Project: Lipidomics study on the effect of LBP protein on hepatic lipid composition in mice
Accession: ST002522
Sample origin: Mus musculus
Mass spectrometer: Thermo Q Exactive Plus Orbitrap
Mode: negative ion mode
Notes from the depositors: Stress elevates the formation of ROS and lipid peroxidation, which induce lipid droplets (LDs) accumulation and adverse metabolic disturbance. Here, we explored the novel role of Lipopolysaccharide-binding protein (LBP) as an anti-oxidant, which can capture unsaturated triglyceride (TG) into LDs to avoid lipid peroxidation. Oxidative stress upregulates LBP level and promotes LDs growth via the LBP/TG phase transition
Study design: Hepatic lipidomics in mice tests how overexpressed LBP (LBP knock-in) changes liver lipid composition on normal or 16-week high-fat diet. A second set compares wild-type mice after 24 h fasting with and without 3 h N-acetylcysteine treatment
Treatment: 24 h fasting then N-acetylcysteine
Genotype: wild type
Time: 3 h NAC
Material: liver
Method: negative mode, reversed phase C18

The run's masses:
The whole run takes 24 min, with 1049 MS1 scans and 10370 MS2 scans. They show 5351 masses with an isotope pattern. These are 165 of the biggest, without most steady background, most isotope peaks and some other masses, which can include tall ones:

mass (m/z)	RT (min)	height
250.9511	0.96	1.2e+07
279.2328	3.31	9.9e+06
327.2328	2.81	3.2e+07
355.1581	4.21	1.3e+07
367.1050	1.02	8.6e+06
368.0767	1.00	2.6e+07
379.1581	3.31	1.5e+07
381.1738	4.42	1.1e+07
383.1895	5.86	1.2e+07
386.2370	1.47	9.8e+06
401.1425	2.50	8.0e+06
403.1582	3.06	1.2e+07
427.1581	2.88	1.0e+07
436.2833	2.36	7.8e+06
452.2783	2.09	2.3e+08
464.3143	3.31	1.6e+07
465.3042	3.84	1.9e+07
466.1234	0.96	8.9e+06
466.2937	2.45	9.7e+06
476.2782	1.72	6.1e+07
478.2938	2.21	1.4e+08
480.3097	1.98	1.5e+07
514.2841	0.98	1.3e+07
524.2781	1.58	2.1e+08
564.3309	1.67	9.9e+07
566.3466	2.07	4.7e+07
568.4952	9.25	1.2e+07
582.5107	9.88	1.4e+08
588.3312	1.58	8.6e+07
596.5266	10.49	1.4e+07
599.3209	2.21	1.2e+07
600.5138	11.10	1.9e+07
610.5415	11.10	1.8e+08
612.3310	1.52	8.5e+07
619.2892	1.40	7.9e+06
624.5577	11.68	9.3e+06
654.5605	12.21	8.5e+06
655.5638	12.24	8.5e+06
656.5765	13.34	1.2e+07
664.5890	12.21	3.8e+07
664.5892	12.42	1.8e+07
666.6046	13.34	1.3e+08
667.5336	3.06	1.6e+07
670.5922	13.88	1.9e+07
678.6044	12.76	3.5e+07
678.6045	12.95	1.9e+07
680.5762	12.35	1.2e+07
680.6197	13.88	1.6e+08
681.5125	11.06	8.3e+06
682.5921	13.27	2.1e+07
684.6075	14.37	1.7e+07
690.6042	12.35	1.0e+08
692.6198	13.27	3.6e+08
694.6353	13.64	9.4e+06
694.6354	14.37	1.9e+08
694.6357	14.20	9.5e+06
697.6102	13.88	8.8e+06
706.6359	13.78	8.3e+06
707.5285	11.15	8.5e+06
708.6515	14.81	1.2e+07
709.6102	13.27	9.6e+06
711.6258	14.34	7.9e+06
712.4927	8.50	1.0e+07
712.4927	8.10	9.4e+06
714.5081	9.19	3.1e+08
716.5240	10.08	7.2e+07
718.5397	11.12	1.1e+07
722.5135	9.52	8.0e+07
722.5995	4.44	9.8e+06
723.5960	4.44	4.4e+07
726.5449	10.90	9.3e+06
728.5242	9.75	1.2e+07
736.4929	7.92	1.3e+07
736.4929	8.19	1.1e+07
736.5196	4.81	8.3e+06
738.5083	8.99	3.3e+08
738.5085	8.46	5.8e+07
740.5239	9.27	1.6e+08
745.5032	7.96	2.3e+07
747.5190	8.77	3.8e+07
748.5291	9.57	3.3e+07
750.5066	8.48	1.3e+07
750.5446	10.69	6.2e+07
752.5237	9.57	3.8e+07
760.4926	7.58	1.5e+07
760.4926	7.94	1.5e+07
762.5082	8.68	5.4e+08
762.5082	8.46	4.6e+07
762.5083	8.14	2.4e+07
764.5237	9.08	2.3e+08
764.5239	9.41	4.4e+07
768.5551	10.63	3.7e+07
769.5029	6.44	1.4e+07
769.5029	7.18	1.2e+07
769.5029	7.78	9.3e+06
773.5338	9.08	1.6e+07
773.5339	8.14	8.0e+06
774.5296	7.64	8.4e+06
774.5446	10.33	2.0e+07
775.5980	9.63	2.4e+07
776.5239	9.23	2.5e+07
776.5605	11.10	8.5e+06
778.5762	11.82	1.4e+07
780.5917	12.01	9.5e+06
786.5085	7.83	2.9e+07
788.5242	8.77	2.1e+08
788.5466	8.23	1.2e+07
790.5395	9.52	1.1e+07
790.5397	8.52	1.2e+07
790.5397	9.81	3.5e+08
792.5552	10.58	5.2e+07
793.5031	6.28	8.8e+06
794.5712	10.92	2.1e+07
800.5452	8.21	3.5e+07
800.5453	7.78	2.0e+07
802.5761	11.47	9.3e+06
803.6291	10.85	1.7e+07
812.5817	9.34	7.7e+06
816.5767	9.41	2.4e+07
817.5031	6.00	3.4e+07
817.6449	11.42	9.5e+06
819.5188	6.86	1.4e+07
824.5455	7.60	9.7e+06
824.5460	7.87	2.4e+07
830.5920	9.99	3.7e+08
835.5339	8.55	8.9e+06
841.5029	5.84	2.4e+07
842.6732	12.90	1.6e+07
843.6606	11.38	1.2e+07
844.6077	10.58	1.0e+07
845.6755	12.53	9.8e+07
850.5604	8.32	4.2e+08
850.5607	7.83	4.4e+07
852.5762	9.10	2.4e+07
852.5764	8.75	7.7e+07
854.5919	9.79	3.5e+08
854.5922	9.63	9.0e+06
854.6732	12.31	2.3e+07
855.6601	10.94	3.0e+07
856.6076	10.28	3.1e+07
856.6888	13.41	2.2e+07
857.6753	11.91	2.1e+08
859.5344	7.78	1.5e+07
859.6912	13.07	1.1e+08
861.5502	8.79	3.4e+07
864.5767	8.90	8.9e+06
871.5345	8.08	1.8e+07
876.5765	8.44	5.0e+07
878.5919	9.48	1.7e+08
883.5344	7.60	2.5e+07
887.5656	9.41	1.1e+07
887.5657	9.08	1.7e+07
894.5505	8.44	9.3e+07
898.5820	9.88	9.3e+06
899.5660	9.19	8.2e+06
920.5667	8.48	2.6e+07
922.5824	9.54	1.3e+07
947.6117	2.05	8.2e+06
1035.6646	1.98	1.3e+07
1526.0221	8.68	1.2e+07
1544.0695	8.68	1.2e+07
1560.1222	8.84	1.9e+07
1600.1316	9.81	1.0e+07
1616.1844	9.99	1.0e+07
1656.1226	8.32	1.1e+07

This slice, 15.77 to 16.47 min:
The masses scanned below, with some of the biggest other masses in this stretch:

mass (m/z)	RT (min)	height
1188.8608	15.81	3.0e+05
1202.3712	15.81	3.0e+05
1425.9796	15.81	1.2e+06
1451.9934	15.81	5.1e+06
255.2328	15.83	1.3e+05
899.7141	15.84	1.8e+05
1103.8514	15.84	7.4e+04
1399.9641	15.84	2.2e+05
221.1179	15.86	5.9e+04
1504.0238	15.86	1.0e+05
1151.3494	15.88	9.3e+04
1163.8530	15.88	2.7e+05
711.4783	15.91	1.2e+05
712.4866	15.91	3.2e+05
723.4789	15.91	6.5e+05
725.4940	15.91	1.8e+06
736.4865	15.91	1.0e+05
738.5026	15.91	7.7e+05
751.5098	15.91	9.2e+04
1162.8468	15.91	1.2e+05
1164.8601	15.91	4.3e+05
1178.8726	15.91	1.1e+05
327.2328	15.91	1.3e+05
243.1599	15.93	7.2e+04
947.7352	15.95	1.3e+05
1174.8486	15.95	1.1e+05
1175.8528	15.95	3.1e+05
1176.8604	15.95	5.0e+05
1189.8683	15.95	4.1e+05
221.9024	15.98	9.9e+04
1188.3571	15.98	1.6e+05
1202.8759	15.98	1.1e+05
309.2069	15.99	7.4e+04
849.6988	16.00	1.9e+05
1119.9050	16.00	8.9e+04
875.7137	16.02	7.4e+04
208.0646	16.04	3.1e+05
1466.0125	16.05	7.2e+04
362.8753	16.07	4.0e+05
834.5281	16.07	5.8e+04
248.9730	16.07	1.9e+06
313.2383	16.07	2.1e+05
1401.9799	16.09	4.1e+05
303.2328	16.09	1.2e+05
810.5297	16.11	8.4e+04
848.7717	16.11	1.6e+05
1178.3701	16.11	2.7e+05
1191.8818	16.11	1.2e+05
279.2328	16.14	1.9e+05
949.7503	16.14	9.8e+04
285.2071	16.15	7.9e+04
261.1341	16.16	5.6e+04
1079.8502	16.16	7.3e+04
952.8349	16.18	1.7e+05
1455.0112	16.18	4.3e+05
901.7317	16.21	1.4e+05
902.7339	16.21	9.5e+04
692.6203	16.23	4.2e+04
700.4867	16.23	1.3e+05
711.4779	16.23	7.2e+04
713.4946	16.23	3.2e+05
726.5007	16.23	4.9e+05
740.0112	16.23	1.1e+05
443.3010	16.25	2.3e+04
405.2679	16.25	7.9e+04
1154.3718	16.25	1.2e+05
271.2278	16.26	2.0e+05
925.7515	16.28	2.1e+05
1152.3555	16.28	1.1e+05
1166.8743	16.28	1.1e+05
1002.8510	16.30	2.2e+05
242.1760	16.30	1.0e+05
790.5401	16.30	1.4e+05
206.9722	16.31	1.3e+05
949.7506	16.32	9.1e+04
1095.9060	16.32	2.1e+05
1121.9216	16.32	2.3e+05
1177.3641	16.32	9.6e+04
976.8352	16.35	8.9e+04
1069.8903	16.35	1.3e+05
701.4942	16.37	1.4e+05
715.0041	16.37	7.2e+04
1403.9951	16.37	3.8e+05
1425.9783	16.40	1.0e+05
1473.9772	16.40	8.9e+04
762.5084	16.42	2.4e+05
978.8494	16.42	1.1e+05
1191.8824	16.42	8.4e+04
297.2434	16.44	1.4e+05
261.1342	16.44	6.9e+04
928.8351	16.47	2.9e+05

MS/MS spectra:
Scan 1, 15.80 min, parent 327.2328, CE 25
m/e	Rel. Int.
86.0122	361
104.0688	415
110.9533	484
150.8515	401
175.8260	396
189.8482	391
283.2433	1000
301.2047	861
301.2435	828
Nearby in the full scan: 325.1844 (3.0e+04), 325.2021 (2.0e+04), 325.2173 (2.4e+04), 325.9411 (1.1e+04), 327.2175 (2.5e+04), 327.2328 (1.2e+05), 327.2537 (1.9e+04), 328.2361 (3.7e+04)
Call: Best ion formula, uncertain: C22H31O2-. A better scan would help confirm this. Much of the strong signal is not assigned to this ion.

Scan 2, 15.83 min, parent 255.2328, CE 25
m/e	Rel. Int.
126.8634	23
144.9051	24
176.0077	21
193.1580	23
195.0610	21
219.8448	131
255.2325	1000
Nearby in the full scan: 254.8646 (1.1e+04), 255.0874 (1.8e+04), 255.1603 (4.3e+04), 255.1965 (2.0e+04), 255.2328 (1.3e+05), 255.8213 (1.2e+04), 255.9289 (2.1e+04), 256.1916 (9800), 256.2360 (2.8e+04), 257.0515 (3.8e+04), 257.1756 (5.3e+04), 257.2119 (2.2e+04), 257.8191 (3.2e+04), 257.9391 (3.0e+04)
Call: Best ion formula, uncertain: C16H31O2-. A better scan would help confirm this.

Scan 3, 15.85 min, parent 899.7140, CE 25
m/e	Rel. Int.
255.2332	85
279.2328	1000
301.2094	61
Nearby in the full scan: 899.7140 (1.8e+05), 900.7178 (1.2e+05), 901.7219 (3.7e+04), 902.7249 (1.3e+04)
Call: Best ion formula, uncertain: C59H95O6-.
Annotated peaks:
279.2328: C18H31O2-
255.2332: C16H31O2-

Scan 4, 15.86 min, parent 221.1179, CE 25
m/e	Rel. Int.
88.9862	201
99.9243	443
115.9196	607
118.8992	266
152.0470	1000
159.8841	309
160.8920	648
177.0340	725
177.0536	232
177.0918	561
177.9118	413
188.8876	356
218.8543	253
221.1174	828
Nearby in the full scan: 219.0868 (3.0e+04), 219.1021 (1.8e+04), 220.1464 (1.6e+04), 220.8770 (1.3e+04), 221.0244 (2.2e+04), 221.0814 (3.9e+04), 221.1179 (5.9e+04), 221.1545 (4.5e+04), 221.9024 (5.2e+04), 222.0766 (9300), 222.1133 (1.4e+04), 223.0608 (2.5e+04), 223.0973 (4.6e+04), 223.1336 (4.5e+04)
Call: Best ion formula, uncertain: C13H17O3-. The spectrum may be mixed.

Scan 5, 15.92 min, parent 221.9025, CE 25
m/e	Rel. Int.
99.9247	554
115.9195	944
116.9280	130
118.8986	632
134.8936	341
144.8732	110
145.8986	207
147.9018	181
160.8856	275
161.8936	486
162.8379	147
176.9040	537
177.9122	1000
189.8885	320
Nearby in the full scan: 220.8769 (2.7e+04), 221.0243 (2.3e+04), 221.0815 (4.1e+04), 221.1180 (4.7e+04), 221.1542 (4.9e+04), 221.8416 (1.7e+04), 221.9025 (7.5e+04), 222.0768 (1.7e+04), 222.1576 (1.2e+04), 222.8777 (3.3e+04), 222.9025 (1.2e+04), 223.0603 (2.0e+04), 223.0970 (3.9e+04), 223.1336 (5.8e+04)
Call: Reads as inorganic or metal-containing ion.

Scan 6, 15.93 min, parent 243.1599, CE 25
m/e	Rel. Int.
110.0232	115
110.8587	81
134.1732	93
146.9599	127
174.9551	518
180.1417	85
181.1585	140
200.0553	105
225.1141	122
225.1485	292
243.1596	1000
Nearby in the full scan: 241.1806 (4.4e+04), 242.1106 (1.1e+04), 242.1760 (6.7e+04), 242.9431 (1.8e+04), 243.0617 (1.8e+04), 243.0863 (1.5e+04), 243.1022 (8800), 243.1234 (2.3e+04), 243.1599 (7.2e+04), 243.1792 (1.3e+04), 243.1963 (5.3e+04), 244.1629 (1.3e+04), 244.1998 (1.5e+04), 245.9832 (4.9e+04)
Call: The ion is C13H23O4-. The spectrum may be mixed.

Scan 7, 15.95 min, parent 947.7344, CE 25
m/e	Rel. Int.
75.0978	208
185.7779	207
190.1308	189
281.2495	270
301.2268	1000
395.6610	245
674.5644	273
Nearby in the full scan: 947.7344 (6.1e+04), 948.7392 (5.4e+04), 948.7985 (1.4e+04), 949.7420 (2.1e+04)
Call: Best ion formula, uncertain: C60H99O8-. Much of the strong signal is not assigned to this ion.

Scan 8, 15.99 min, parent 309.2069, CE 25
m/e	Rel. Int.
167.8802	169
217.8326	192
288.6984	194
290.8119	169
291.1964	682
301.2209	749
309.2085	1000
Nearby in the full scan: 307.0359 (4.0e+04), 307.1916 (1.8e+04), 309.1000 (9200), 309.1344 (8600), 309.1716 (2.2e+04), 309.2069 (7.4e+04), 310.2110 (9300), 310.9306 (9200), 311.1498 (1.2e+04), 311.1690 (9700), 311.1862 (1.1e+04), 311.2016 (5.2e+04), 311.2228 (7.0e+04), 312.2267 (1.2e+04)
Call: Best ion formula, uncertain: C18H29O4-. A better scan would help confirm this.

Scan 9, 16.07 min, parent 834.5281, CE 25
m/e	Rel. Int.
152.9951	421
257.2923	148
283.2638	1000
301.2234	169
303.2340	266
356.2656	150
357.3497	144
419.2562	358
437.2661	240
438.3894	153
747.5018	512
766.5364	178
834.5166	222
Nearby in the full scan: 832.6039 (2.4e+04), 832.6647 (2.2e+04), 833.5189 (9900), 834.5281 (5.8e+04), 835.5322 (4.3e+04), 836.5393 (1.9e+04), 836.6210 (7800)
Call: The ion is C46H77NO10P-. Class: Glycerophospholipids.
Annotated peaks:
437.2661: C21H42O7P-
419.2562: C21H40O6P-
283.2638: C18H35O2-
152.9951: C3H6O5P-

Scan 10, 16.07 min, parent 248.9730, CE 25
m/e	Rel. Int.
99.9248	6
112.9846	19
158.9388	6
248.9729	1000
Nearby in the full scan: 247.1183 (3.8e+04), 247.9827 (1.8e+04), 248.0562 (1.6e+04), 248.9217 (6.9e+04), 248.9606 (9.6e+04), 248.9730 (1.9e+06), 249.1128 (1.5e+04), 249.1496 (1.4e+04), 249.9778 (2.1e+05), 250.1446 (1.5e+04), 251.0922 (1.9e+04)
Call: Reads as inorganic or metal-containing ion. A better scan would help confirm this.

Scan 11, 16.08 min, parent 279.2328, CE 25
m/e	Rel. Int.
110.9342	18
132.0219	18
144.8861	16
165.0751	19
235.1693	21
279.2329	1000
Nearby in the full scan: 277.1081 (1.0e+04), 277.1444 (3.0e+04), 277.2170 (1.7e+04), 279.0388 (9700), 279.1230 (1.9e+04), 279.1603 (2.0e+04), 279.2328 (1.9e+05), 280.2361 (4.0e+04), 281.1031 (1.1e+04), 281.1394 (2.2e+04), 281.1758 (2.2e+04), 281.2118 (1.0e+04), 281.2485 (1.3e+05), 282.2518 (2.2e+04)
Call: Best ion formula, uncertain: C18H31O2-. May be an in-source fragment.

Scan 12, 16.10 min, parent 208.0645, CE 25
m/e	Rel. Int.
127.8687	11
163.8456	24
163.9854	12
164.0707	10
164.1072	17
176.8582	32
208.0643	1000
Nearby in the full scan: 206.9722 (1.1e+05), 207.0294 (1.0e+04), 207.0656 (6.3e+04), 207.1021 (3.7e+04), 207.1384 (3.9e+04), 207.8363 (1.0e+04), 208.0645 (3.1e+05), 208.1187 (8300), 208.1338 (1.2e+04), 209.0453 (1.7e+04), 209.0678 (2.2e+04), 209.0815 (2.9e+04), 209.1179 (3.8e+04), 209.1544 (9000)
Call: Reads as inorganic or metal-containing ion. A better scan would help confirm this.

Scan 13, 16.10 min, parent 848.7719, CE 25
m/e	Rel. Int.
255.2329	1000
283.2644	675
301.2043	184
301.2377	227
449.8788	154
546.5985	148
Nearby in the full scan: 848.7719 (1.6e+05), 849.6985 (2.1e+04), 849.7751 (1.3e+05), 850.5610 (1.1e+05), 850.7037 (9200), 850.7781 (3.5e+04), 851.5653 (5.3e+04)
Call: Best ion formula, uncertain: C53H102NO6-. A better scan would help confirm this.
Annotated peaks:
546.5985: C38H76N-
301.2377: C17H33O4-
301.2043: C19H27NO2-•
283.2644: C18H35O2-
255.2329: C16H31O2-

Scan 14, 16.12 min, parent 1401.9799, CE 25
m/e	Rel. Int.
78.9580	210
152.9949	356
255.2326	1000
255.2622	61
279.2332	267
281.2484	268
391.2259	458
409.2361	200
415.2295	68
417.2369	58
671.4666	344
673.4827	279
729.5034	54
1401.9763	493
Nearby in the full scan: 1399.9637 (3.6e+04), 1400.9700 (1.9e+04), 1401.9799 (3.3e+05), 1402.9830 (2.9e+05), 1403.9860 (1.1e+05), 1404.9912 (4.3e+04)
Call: Best ion formula, uncertain: C77H143O17P2-. A better scan would help confirm this.
Annotated peaks:
1401.9763: C77H143O17P2- (precursor)
409.2361: C19H38O7P-
391.2259: C19H36O6P-
281.2484: C18H33O2-
279.2332: C18H31O2-
255.2326: C16H31O2-
152.9949: C3H6O5P-
78.9580: O3P-

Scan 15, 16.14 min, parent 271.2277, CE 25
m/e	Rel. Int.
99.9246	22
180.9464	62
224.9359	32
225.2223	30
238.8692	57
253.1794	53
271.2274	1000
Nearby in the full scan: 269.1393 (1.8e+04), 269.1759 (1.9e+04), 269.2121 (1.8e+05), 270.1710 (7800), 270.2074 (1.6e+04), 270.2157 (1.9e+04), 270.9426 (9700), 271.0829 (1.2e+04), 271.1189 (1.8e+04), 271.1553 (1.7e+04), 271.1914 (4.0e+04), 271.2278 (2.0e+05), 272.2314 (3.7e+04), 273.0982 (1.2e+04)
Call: Best ion formula, uncertain: C16H31O3-.

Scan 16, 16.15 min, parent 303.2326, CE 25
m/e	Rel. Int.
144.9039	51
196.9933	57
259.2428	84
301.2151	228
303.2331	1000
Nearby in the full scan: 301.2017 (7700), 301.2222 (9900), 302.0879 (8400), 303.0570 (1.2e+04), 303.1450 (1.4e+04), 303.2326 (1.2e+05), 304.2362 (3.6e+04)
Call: Best ion formula, uncertain: C20H31O2-. A better scan would help confirm this.

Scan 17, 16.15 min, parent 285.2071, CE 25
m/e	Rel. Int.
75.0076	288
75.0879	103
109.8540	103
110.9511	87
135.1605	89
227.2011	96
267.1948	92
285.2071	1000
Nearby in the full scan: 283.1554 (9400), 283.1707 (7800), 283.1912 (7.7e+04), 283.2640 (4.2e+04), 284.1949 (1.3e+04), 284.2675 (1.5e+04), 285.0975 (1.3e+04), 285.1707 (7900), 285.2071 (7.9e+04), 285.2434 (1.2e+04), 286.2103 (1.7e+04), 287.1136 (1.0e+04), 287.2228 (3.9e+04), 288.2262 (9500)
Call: Best ion formula, uncertain: C16H29O4-.

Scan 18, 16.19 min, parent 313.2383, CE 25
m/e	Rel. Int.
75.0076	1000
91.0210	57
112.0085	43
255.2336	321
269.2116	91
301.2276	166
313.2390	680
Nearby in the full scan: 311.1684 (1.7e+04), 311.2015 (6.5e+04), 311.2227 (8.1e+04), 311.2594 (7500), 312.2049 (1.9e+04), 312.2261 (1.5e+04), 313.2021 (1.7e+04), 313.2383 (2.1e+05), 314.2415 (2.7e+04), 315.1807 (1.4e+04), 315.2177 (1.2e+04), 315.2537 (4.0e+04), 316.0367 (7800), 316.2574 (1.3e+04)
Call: Likely formula C18H34O4 ([M-H]-, ion C18H33O4-).

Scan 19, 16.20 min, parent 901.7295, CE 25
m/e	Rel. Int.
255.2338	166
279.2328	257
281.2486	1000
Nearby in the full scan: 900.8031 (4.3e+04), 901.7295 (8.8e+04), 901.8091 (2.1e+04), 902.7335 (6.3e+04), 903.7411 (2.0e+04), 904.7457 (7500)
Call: The ion is C59H97O6-. Class: Glycerolipids.
Annotated peaks:
281.2486: C18H33O2-
279.2328: C18H31O2-

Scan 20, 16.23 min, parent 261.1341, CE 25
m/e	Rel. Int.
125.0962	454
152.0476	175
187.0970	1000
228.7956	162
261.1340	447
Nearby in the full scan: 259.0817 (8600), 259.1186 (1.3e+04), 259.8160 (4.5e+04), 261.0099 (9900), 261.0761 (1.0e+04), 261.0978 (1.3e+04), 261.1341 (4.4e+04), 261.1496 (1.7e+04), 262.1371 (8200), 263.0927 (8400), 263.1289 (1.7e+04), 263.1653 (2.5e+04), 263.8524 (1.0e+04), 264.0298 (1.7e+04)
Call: Best ion formula, uncertain: C12H21O6-. The spectrum may be mixed.
Annotated peaks:
261.1340: C12H21O6- (precursor)
187.0970: C9H15O4- (C3H6O2 lost)
125.0962: C8H13O- (C4H8O5 lost)

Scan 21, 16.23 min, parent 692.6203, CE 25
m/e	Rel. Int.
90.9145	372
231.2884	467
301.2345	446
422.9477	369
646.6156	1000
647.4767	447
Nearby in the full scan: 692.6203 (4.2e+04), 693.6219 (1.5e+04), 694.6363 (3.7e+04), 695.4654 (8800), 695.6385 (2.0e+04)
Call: Best ion formula, uncertain: C43H82NO5-. Much of the strong signal is not assigned to this ion.

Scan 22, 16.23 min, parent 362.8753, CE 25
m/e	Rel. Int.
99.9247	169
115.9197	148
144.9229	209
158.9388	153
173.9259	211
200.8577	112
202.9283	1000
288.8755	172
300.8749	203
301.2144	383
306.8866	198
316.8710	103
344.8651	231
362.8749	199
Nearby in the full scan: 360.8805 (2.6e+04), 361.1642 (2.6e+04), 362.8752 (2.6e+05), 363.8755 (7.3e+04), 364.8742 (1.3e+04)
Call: Reads as inorganic or metal-containing ion.

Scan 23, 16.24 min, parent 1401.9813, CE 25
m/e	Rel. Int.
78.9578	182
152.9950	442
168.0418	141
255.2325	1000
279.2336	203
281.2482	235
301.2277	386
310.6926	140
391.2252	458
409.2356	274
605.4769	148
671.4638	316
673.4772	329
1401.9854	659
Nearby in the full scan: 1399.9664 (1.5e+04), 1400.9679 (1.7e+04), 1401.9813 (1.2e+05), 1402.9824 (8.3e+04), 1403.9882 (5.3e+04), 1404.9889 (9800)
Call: Best ion formula, uncertain: C77H143O17P2-. A better scan would help confirm this.
Annotated peaks:
1401.9854: C77H143O17P2- (precursor)
409.2356: C19H38O7P-
391.2252: C19H36O6P-
281.2482: C18H33O2-
279.2336: C18H31O2-
255.2325: C16H31O2-
168.0418: C8H8O4-•
152.9950: C3H6O5P-

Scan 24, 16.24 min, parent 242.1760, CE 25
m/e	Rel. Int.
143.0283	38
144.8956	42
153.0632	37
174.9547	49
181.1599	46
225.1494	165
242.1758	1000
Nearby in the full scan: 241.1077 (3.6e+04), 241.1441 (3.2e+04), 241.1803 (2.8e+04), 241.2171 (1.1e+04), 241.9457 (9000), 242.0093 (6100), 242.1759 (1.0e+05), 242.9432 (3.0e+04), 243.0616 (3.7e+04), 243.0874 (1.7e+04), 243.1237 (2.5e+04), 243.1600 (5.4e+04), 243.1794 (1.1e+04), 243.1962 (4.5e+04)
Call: Likely formula C13H25NO3 ([M-H]-, ion C13H24NO3-). A better scan would help confirm this.
Annotated peaks:
242.1758: C13H24NO3- (precursor)
225.1494: C13H21O3- (NH3 lost)
181.1599: C12H21O- (CH3NO2 lost)

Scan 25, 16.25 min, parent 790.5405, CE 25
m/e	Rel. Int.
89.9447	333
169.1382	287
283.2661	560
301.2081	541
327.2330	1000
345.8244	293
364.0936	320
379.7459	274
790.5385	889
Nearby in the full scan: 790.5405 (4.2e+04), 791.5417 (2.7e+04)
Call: The ion is C45H77NO8P-. A better scan would help confirm this.

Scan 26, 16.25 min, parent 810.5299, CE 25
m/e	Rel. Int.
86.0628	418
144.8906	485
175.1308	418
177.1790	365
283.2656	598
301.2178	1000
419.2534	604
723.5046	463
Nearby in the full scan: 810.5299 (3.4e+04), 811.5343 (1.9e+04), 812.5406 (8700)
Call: Best ion formula, uncertain: C44H77NO10P-.

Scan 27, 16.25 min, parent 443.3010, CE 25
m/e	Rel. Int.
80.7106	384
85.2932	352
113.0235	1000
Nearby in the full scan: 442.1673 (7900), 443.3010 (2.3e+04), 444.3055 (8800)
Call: Best ion formula, uncertain: C24H43O7-. A better scan would help confirm this.
Annotated peaks:
113.0235: C5H5O3-

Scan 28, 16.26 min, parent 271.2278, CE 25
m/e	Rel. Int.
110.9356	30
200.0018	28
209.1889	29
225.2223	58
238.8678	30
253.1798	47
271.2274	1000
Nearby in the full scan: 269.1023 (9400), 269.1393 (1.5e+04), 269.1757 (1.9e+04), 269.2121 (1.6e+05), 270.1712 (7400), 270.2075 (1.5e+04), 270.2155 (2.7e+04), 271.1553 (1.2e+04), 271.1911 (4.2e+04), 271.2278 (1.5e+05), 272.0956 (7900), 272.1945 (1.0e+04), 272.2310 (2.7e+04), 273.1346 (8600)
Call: Best ion formula, uncertain: C16H31O3-.

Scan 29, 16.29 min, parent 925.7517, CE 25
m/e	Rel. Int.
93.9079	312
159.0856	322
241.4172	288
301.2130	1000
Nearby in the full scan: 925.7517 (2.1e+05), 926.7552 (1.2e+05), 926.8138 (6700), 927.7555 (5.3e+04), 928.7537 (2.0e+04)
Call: The ion is C58H101O8-. A better scan would help confirm this. Much of the strong signal is not assigned to this ion.

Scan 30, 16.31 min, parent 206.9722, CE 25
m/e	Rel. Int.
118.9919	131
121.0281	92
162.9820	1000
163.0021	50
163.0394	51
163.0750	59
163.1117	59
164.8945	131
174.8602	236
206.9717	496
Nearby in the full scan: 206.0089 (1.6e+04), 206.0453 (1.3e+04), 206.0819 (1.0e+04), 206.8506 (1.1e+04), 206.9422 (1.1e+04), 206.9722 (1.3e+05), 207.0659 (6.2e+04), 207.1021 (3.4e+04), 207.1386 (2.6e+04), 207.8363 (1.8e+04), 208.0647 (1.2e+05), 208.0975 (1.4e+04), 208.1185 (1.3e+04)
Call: Reads as inorganic or metal-containing ion. A better scan would help confirm this. The spectrum may be mixed.

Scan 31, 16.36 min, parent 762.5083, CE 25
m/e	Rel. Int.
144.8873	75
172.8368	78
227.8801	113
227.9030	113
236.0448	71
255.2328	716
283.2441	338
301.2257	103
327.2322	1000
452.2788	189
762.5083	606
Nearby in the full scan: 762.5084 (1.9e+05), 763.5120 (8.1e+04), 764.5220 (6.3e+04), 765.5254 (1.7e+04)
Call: Likely formula C43H74NO8P ([M-H]-, ion C43H73NO8P-).
Annotated peaks:
762.5083: C43H73NO8P- (precursor)
452.2788: C21H43NO7P-
327.2322: C22H31O2-
255.2328: C16H31O2-

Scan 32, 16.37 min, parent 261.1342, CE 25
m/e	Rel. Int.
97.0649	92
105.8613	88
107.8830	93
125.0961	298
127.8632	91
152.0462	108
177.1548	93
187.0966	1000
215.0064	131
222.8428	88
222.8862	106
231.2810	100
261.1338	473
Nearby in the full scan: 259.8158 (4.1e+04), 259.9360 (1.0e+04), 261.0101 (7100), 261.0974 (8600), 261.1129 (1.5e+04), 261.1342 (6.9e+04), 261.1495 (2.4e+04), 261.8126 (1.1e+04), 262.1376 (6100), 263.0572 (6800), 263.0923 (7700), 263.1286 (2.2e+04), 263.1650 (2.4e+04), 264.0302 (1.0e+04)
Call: Best ion formula, uncertain: C12H21O6-.
Annotated peaks:
261.1338: C12H21O6- (precursor)
187.0966: C9H15O4- (C3H6O2 lost)
125.0961: C8H13O- (C4H8O5 lost)
97.0649: C6H9O- (C6H12O5 lost)

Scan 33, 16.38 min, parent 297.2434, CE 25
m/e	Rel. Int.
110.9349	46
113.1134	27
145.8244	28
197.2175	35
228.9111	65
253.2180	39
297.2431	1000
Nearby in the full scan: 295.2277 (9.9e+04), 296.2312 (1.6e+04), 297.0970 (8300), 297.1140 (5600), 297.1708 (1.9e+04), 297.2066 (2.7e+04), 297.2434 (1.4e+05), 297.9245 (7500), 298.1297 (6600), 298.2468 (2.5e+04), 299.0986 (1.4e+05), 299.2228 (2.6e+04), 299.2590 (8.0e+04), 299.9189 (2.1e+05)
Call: Best ion formula, uncertain: C18H33O3-. A better scan would help confirm this.

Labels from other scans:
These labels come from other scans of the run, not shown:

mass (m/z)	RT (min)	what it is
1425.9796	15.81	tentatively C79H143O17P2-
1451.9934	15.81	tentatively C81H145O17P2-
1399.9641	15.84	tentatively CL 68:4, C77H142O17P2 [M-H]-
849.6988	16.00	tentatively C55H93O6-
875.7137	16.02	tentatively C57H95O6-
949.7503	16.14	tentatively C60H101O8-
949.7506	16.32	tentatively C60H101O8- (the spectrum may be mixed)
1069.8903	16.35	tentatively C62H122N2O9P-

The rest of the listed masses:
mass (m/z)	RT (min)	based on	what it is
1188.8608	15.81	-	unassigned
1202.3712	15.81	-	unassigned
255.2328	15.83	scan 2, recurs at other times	tentatively C16H31O2- (perhaps background, or a peak's tail)
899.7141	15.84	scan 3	tentatively C59H95O6-
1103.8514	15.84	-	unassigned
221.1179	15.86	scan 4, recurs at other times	tentatively C13H17O3- (the spectrum may be mixed) (perhaps background, or a peak's tail)
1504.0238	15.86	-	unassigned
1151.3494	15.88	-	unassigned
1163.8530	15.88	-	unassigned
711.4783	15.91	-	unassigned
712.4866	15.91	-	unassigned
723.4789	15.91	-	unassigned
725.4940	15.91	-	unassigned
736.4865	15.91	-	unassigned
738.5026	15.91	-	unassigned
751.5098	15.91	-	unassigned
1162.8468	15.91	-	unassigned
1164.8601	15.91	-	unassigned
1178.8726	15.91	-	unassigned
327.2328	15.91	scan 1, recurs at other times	tentatively C22H31O2- (the spectrum may be mixed) (perhaps background, or a peak's tail)
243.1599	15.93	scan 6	probably C13H23O4- (the spectrum may be mixed)
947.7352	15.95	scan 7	tentatively C60H99O8- (the spectrum may be mixed)
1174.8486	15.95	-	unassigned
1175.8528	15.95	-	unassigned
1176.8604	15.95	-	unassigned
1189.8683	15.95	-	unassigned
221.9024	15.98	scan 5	probably an inorganic or metal-containing ion
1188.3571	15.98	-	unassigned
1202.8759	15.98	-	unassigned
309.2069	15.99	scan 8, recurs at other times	tentatively C18H29O4- (perhaps background, or a peak's tail)
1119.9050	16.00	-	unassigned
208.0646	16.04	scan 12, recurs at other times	probably an inorganic or metal-containing ion (perhaps background, or a peak's tail)
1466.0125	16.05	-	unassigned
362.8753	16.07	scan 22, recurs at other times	probably an inorganic or metal-containing ion (perhaps background, or a peak's tail)
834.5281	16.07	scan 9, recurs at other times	C46H77NO10P- (perhaps background, or a peak's tail)
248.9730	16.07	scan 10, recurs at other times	probably an inorganic or metal-containing ion (perhaps background, or a peak's tail)
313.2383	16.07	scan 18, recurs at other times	probably C18H34O4 [M-H]- (perhaps background, or a peak's tail)
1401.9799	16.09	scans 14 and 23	tentatively C77H143O17P2-
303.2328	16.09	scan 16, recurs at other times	tentatively C20H31O2- (perhaps background, or a peak's tail)
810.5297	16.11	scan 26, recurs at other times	tentatively C44H77NO10P- (perhaps background, or a peak's tail)
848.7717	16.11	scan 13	tentatively C53H102NO6-
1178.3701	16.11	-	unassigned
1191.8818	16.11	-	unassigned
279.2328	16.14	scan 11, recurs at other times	tentatively C18H31O2- (perhaps background, or a peak's tail)
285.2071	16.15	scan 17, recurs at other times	tentatively C16H29O4- (perhaps background, or a peak's tail)
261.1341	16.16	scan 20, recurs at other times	tentatively C12H21O6- (the spectrum may be mixed) (perhaps background, or a peak's tail)
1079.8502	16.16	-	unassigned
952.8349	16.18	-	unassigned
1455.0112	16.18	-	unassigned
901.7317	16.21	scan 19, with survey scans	probably an isotope peak of 899.7351, and not the ion that its scan alone suggests
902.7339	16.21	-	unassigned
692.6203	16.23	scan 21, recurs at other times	tentatively C43H82NO5- (the spectrum may be mixed) (perhaps background, or a peak's tail)
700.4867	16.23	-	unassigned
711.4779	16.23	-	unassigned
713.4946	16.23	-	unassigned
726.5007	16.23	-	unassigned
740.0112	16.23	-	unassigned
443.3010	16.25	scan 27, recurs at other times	tentatively C24H43O7- (perhaps background, or a peak's tail)
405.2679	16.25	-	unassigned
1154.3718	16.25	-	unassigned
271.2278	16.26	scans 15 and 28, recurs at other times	tentatively C16H31O3- (perhaps background, or a peak's tail)
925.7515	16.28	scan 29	probably C58H101O8- (the spectrum may be mixed)
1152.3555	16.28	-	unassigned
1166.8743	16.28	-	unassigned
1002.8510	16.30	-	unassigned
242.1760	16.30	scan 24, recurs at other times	probably C13H25NO3 [M-H]- (perhaps background, or a peak's tail)
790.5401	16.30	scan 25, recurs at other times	probably C45H77NO8P- (perhaps background, or a peak's tail)
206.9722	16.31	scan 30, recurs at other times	probably an inorganic or metal-containing ion (perhaps background, or a peak's tail)
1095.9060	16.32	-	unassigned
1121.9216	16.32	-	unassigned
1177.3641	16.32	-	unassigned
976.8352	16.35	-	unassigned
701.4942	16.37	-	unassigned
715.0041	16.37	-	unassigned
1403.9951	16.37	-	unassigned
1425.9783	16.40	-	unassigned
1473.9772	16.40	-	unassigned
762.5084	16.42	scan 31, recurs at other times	probably C43H74NO8P [M-H]- (perhaps background, or a peak's tail)
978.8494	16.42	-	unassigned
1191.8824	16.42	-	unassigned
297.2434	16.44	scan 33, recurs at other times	tentatively C18H33O3- (perhaps background, or a peak's tail)
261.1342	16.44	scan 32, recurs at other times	tentatively C12H21O6- (perhaps background, or a peak's tail)
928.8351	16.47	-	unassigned